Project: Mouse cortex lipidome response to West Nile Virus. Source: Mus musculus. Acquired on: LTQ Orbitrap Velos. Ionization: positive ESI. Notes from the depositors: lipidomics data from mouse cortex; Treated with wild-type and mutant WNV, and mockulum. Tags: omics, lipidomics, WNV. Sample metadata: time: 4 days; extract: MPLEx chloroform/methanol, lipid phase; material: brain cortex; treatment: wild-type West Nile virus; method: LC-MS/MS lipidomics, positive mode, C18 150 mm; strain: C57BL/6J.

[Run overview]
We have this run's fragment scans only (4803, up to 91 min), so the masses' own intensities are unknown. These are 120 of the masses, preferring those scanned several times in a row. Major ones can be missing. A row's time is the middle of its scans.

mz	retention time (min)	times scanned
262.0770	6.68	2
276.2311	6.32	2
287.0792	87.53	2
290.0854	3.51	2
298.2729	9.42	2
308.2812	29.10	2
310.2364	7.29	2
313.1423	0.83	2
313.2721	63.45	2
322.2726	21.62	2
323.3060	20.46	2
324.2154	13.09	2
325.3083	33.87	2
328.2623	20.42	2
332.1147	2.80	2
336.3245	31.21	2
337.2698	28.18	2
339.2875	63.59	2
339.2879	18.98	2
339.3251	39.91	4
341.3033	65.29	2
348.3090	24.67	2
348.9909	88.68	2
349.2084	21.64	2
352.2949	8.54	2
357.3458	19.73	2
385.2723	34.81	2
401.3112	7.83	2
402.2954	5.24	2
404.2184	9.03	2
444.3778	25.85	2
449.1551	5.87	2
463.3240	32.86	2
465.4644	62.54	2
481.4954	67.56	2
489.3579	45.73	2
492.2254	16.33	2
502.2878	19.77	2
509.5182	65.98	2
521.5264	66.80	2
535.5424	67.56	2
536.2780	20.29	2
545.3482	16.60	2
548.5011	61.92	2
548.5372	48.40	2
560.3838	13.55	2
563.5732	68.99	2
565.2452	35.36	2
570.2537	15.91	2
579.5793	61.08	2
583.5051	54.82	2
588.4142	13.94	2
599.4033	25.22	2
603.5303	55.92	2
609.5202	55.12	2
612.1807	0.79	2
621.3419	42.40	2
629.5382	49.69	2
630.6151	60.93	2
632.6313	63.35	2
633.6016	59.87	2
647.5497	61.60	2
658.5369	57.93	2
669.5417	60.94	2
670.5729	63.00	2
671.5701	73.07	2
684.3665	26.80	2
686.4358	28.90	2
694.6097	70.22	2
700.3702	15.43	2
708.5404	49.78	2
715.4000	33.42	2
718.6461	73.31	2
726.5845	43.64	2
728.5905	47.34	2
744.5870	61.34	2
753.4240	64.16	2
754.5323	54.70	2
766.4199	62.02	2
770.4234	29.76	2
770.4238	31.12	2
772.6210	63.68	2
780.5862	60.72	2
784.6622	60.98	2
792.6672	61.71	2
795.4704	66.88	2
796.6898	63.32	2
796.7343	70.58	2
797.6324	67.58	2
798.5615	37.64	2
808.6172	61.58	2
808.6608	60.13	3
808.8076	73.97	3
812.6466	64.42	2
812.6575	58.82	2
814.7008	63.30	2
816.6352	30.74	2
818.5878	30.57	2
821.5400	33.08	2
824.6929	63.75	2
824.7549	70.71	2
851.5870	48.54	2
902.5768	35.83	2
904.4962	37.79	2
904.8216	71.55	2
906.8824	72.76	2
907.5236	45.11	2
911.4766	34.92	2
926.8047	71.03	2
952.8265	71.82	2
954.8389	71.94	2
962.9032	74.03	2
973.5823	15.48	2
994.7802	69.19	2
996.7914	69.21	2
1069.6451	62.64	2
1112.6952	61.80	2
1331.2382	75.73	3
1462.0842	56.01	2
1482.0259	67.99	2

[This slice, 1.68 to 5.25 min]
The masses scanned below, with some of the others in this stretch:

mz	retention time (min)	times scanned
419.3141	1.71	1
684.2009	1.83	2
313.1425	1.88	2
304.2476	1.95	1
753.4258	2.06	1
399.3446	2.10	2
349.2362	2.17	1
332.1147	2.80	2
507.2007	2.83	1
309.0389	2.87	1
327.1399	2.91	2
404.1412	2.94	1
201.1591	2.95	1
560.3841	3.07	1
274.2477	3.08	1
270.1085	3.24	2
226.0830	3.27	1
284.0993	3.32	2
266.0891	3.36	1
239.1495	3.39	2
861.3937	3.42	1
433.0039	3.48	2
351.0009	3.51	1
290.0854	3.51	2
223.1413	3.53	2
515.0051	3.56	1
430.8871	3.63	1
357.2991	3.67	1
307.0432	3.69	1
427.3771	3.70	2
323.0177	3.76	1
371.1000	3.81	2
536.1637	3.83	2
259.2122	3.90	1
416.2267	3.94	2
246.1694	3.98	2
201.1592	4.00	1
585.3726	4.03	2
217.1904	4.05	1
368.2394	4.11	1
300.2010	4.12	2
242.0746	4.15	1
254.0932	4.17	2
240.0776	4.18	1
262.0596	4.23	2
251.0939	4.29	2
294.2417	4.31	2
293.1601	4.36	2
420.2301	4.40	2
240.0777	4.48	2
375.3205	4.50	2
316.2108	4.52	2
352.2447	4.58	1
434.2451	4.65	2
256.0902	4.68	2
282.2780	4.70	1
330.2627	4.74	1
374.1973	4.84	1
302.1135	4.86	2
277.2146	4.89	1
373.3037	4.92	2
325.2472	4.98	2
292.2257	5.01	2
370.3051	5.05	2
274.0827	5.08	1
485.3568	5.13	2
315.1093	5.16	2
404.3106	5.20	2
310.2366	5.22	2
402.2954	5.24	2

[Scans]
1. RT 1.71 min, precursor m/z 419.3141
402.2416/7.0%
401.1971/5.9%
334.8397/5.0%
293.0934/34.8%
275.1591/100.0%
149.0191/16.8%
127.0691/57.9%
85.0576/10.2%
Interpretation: Best ion formula, uncertain: C26H43O4+. Some main peaks are unassigned, so the spectrum may be mixed.

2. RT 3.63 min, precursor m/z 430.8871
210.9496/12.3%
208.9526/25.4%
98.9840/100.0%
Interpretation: Likely inorganic or metal-containing ion.

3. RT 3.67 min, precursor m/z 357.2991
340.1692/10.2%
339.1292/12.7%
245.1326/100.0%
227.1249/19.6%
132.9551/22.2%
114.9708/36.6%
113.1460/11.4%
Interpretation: Best ion formula, uncertain: C21H41O4+. A better scan would help confirm this. Some main peaks are unassigned, so the spectrum may be mixed.

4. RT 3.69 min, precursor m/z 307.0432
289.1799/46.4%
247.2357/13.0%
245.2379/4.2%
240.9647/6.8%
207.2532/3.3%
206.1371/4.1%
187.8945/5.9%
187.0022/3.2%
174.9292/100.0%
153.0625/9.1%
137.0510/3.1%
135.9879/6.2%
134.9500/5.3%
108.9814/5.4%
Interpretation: Best ion formula, uncertain: C14H11O8+. A better scan would help confirm this. Some main peaks are unassigned, so the spectrum may be mixed.

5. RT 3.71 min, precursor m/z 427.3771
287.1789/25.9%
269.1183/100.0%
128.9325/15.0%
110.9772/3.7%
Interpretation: Composition C26H51O4+; not identified further. A better scan would help confirm this. Some main peaks are unassigned, so the spectrum may be mixed.

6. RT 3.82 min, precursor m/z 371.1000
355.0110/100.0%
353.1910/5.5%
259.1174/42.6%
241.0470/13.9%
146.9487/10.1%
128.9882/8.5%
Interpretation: Likely siloxane background ion. A better scan would help confirm this.

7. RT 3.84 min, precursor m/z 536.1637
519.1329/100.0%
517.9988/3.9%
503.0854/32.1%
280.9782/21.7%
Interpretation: Likely siloxane background ion. A better scan would help confirm this.

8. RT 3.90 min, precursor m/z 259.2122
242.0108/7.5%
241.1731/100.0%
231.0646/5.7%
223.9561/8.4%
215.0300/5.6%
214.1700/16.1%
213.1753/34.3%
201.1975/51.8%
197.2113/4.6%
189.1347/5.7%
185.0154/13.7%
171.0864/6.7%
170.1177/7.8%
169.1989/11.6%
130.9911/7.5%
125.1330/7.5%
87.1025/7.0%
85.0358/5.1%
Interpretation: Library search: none. Formula: undetermined. Fragments with one fitting formula: 170.1177 C9H16NO2+.

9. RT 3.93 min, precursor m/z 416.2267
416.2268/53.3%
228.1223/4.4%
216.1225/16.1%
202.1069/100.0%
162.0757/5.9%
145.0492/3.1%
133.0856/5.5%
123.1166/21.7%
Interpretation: C20H34NO8+; most likely C20H33NO8 as [M+H]+. No structure assigned.
Peak assignments: 123.1166 C9H15+ | 133.0856 C6H13O3+ | 162.0757 C6H12NO4+ | 202.1069 C9H16NO4+ | 216.1225 C10H18NO4+ | 228.1223 C11H18NO4+ | 416.2268 precursor
Possible structures for C20H33NO8 [M+H]+ (probability): COC(=O)CCC(=O)OC1CC(C)(C)N(CCOC(=O)CCC(=O)O)C(C)(C)C1 (in silico): 0.21 | none of these: 0.79

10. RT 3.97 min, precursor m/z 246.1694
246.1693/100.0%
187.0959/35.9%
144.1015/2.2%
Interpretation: Best ion formula, uncertain: C12H24NO4+.
Peak assignments: 144.1015 C7H14NO2+ | 187.0959 C9H15O4+ loss of C3H9N | 246.1693 precursor

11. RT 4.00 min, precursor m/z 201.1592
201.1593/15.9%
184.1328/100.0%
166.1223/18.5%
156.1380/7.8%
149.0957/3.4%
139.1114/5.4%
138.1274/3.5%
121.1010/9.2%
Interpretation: [M+H]+ of C10H20N2O2; a weak lead is decanediamide, NC(=O)CCCCCCCCC(N)=O or something close to it. Likely class: Fatty Acyls.
Peak assignments: 121.1010 C9H13+ | 139.1114 C9H15O+ loss of CH6N2O | 156.1380 C9H18NO+ loss of CH3NO | 166.1223 C10H16NO+ loss of H2O + NH3 | 184.1328 C10H18NO2+ loss of NH3 | 201.1593 precursor
Possible structures for C10H20N2O2 [M+H]+ (probability): decanediamide, NC(=O)CCCCCCCCC(N)=O: 0.37 | 2-methylnonanediamide, CC(CCCCCCC(N)=O)C(N)=O: 0.03 | none of these: 0.60

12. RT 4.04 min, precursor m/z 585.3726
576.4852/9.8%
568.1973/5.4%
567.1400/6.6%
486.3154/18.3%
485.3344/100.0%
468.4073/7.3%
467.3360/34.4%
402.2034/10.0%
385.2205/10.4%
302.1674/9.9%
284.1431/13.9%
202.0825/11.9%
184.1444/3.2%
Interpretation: Best ion formula, uncertain: C30H53N2O9+. A better scan would help confirm this.
Peak assignments: 284.1431 C21H18N+ | 385.2205 C20H33O7+ | 467.3360 C27H47O6+ | 485.3344 C29H45N2O4+ | 486.3154 C26H46O8+•

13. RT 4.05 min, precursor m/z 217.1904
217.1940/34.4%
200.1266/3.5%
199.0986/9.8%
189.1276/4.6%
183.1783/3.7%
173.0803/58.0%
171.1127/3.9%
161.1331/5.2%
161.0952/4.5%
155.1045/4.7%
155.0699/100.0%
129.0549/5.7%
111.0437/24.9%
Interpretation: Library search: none. Formula: undetermined.

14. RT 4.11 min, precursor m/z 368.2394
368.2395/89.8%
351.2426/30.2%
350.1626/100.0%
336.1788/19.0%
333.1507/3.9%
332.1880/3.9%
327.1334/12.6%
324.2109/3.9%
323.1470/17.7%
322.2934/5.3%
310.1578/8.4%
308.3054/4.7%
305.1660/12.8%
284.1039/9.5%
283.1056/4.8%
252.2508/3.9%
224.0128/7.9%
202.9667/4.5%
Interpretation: Best ion formula, uncertain: C18H35NNaO5+. This ion alone may not settle the call. Some main peaks are unassigned, so the spectrum may be mixed.

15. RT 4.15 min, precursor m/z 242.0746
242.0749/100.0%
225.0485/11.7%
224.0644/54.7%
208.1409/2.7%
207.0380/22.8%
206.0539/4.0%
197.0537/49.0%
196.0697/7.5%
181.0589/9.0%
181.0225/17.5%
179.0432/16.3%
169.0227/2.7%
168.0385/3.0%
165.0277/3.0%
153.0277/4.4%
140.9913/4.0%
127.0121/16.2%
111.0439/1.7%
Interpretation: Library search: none. Formula: undetermined. Neutral losses: NH3 to 225.0485, H2O to 224.0644, H2O + NH3 to 207.0380, CH3NO to 197.0537.

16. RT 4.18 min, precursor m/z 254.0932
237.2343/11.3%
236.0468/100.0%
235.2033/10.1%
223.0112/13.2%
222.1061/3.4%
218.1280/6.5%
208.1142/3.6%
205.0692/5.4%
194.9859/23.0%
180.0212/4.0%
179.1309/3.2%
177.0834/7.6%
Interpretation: Composition C13H17ClNO2+; not identified further. A better scan would help confirm this. Some main peaks are unassigned, so the spectrum may be mixed.

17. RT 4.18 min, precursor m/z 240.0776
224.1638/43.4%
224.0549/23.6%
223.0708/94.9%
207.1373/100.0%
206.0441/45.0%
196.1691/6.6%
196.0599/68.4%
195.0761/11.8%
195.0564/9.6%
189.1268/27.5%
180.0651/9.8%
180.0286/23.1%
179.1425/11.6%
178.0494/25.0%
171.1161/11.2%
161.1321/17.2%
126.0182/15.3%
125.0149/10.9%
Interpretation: Composition C12H15ClNO2+; not identified further. A better scan would help confirm this. Some main peaks are unassigned, so the spectrum may be mixed.

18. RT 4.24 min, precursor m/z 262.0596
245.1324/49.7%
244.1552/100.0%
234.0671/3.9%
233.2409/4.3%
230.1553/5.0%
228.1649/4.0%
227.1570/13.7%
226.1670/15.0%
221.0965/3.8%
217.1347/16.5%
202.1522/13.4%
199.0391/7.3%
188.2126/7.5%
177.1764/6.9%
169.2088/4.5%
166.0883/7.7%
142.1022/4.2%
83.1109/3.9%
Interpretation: Composition C12H14ClNNaO2+; not identified further. This ion alone may not settle the call. Some main peaks are unassigned, so the spectrum may be mixed.

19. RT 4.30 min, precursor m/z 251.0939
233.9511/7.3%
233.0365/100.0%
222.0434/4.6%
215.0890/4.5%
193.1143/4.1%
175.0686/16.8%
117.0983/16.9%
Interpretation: Composition C13H16ClN2O+; not identified further. A better scan would help confirm this. Some main peaks are unassigned, so the spectrum may be mixed.

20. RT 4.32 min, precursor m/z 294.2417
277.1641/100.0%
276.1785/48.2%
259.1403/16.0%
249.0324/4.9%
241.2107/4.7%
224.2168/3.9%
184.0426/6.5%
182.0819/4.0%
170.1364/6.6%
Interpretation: Composition C18H32NO2+; not identified further. A better scan would help confirm this. Some main peaks are unassigned, so the spectrum may be mixed.

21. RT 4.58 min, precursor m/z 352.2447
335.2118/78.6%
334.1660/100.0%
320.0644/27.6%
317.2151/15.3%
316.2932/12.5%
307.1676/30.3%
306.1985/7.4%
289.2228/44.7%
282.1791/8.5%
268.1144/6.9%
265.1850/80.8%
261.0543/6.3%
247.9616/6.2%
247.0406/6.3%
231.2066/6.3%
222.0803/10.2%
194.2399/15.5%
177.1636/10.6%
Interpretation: Composition C18H35NNaO4+; not identified further. This ion alone may not settle the call.

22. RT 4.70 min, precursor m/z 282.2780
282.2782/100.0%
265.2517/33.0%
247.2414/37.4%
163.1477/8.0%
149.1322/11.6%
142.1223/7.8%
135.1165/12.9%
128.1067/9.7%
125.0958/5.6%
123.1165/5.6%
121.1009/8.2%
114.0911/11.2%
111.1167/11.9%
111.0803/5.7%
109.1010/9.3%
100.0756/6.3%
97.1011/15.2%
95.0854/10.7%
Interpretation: Tentatively the lipid FA 18:1 amide (C18H35NO, [M+H]+).
Peak assignments: 95.0854 C7H11+ | 97.1011 C7H13+ | 100.0756 C5H10NO+ | 109.1010 C8H13+ | 111.0803 C7H11O+ | 111.1167 C8H15+ | 114.0911 C6H12NO+ | 121.1009 C9H13+ | 123.1165 C9H15+ | 125.0958 C8H13O+ | 128.1067 C7H14NO+ | 135.1165 C10H15+ | 142.1223 C8H16NO+ | 149.1322 C11H17+ | 247.2414 C18H31+ loss of H2O + NH3 | 265.2517 C18H33O+ loss of NH3 | 282.2782 precursor

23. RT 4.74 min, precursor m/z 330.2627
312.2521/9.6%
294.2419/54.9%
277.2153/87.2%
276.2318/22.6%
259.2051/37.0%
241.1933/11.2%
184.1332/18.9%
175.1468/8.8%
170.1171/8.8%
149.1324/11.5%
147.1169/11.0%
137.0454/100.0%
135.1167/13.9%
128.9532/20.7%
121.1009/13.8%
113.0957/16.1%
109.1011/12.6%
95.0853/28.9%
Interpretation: Composition C18H36NO4+; not identified further. Likely class: Fatty Acyls.
Peak assignments: 95.0853 C7H11+ | 109.1011 C8H13+ | 113.0957 C7H13O+ | 121.1009 C9H13+ | 135.1167 C10H15+ | 147.1169 C11H15+ | 149.1324 C11H17+ | 170.1171 C9H16NO2+ | 175.1468 C13H19+ | 184.1332 C10H18NO2+ | 259.2051 C18H27O+ | 276.2318 C18H30NO+ loss of 3 H2O | 277.2153 C18H29O2+ loss of 2 H2O + NH3 | 294.2419 C18H32NO2+ loss of 2 H2O | 312.2521 C18H34NO3+ loss of H2O

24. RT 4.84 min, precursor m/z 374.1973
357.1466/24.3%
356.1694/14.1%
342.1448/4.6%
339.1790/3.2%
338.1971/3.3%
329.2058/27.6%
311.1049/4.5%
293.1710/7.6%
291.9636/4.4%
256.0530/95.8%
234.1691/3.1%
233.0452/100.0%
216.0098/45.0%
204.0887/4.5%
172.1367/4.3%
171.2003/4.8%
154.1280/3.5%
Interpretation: Best ion formula, uncertain: C21H29ClN3O+. A better scan would help confirm this. Some main peaks are unassigned, so the spectrum may be mixed.

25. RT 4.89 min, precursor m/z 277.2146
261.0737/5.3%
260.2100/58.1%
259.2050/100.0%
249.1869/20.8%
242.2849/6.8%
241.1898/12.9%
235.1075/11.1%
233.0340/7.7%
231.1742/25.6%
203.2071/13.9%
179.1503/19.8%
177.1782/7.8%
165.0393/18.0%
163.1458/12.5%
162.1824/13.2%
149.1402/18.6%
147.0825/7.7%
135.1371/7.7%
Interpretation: Composition C18H29O2+; not identified further. Some main peaks are unassigned, so the spectrum may be mixed.

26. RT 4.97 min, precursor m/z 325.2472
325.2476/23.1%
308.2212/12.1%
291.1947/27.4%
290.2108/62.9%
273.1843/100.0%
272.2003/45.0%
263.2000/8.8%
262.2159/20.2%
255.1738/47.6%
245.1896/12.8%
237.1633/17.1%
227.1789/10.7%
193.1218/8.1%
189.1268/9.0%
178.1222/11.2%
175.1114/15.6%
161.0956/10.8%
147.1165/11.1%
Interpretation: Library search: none. Ranked ion formulas (unconfirmed): C18H33N2O3+, score 0.80. Top candidate: [M+H]+ of C18H32N2O3. If C18H33N2O3+: fragments: 308.2212 C18H30NO3+, 290.2108 C18H28NO2+, 272.2003 C18H26NO+, 263.2000 C17H27O2+, 262.2159 C17H28NO+, 245.1896 C17H25O+, 227.1789 C17H23+, 193.1218 C12H17O2+, 178.1222 C11H16NO+, 175.1114 C12H15O+, 161.0956 C11H13O+, 147.1165 C11H15+. Neutral losses: NH3 to 308.2212, H2O + NH3 to 290.2108.

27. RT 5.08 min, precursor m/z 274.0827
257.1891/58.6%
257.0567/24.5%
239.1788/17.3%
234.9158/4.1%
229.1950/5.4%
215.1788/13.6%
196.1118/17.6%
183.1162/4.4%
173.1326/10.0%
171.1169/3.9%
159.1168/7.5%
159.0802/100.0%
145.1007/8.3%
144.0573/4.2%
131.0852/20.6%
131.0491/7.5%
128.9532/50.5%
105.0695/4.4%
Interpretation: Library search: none. Formula: undetermined. Neutral losses: NH3 to 257.0567. Fragments with one fitting formula: 131.0852 C10H11+.

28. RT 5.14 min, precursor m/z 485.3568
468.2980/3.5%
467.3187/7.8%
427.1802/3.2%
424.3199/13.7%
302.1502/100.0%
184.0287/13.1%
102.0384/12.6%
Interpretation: Composition C26H49N2O6+; not identified further. A better scan would help confirm this.

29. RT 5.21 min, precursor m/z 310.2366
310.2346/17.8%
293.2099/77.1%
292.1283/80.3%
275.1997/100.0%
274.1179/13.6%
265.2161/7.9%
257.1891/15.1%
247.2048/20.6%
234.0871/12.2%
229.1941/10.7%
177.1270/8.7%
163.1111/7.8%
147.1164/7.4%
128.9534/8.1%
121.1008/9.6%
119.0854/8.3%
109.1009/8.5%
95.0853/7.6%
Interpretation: C18H32NO3+; most likely C18H28O3 as [M+NH4]+. No structure assigned.
Peak assignments: 95.0853 C7H11+ | 109.1009 C8H13+ | 119.0854 C9H11+ | 121.1008 C9H13+ | 147.1164 C11H15+ | 163.1111 C11H15O+ | 177.1270 C12H17O+ | 229.1941 C17H25+ | 247.2048 C17H27O+ loss of CH5NO2 | 257.1891 C18H25O+ loss of 2 H2O + NH3 | 265.2161 C17H29O2+ loss of CH3NO | 275.1997 C18H27O2+ loss of H2O + NH3 | 293.2099 C18H29O3+ loss of NH3 | 310.2346 precursor
Possible structures for C18H28O3 [M+NH4]+ (probability): FA 18:4+1O, CCC=CCC1C(=O)C=CC1CCCCCCCC(=O)O: 0.10 | 12,13(S)-EOTrE, CCC=CCC1OC1=CC=CCCCCCCCC(=O)O: 0.04 | none of these: 0.86

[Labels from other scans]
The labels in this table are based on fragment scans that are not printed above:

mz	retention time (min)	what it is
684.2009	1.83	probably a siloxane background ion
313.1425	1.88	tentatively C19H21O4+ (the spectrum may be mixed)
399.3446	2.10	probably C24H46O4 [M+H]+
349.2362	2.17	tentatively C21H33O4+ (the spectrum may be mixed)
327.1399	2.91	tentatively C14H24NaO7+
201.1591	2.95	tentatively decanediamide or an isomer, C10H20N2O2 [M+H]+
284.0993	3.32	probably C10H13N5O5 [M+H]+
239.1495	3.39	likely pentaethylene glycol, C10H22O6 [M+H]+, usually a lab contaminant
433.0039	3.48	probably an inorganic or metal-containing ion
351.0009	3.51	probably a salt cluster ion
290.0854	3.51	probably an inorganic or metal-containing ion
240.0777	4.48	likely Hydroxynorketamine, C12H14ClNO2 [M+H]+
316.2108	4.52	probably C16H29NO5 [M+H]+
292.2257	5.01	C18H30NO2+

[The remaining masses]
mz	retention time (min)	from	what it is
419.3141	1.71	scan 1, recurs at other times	tentatively C26H43O4+ (the spectrum may be mixed) (perhaps background, or a peak's tail)
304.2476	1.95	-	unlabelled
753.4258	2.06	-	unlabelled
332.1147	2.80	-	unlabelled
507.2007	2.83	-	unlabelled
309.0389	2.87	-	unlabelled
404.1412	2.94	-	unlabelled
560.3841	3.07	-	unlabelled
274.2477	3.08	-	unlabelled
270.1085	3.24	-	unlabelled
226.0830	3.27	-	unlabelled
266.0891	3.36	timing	probably [M+H-H2O]+ of the molecule that gives 284.0993 (C10H13N5O5)
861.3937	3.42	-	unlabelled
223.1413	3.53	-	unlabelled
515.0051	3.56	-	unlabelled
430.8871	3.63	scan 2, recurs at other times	probably an inorganic or metal-containing ion (perhaps background, or a peak's tail)
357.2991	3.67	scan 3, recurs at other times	tentatively C21H41O4+ (the spectrum may be mixed) (perhaps background, or a peak's tail)
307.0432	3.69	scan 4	tentatively C14H11O8+ (the spectrum may be mixed)
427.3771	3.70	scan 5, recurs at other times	probably C26H51O4+ (the spectrum may be mixed) (perhaps background, or a peak's tail)
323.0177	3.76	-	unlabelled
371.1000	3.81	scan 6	probably a siloxane background ion
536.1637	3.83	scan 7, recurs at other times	probably a siloxane background ion (perhaps background, or a peak's tail)
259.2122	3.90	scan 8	unlabelled
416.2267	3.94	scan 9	probably C20H33NO8 [M+H]+
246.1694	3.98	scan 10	tentatively C12H24NO4+
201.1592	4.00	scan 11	tentatively decanediamide or an isomer, C10H20N2O2 [M+H]+
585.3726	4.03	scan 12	tentatively C30H53N2O9+
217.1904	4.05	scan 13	unlabelled
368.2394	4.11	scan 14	tentatively C18H35NNaO5+ (the spectrum may be mixed)
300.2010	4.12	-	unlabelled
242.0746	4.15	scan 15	unlabelled
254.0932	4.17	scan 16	probably C13H17ClNO2+ (the spectrum may be mixed)
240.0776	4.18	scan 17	probably C12H15ClNO2+ (the spectrum may be mixed)
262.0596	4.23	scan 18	probably C12H14ClNNaO2+ (the spectrum may be mixed)
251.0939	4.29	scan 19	probably C13H16ClN2O+ (the spectrum may be mixed)
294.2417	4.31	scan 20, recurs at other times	probably C18H32NO2+ (the spectrum may be mixed) (perhaps background, or a peak's tail)
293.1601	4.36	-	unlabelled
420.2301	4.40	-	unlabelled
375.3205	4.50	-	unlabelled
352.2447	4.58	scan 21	probably C18H35NNaO4+
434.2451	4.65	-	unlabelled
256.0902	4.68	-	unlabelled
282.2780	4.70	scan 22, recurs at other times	tentatively FA 18:1 amide, C18H35NO [M+H]+, usually a lab contaminant (perhaps background, or a peak's tail)
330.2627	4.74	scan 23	C18H36NO4+
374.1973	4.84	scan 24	tentatively C21H29ClN3O+ (the spectrum may be mixed)
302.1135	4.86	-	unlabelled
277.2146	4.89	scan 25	probably C18H29O2+ (the spectrum may be mixed)
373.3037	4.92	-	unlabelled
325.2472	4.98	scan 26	unlabelled
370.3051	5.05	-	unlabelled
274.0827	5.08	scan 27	unlabelled
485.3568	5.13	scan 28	probably C26H49N2O6+
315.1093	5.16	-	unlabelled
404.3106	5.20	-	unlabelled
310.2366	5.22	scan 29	probably C18H28O3 [M+NH4]+
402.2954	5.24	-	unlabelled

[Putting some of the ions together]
- At 3.32 min, 2 masses probably come from one molecule, C10H13N5O5: 284.0993 [M+H]+ and 266.0891 [M+H-H2O]+.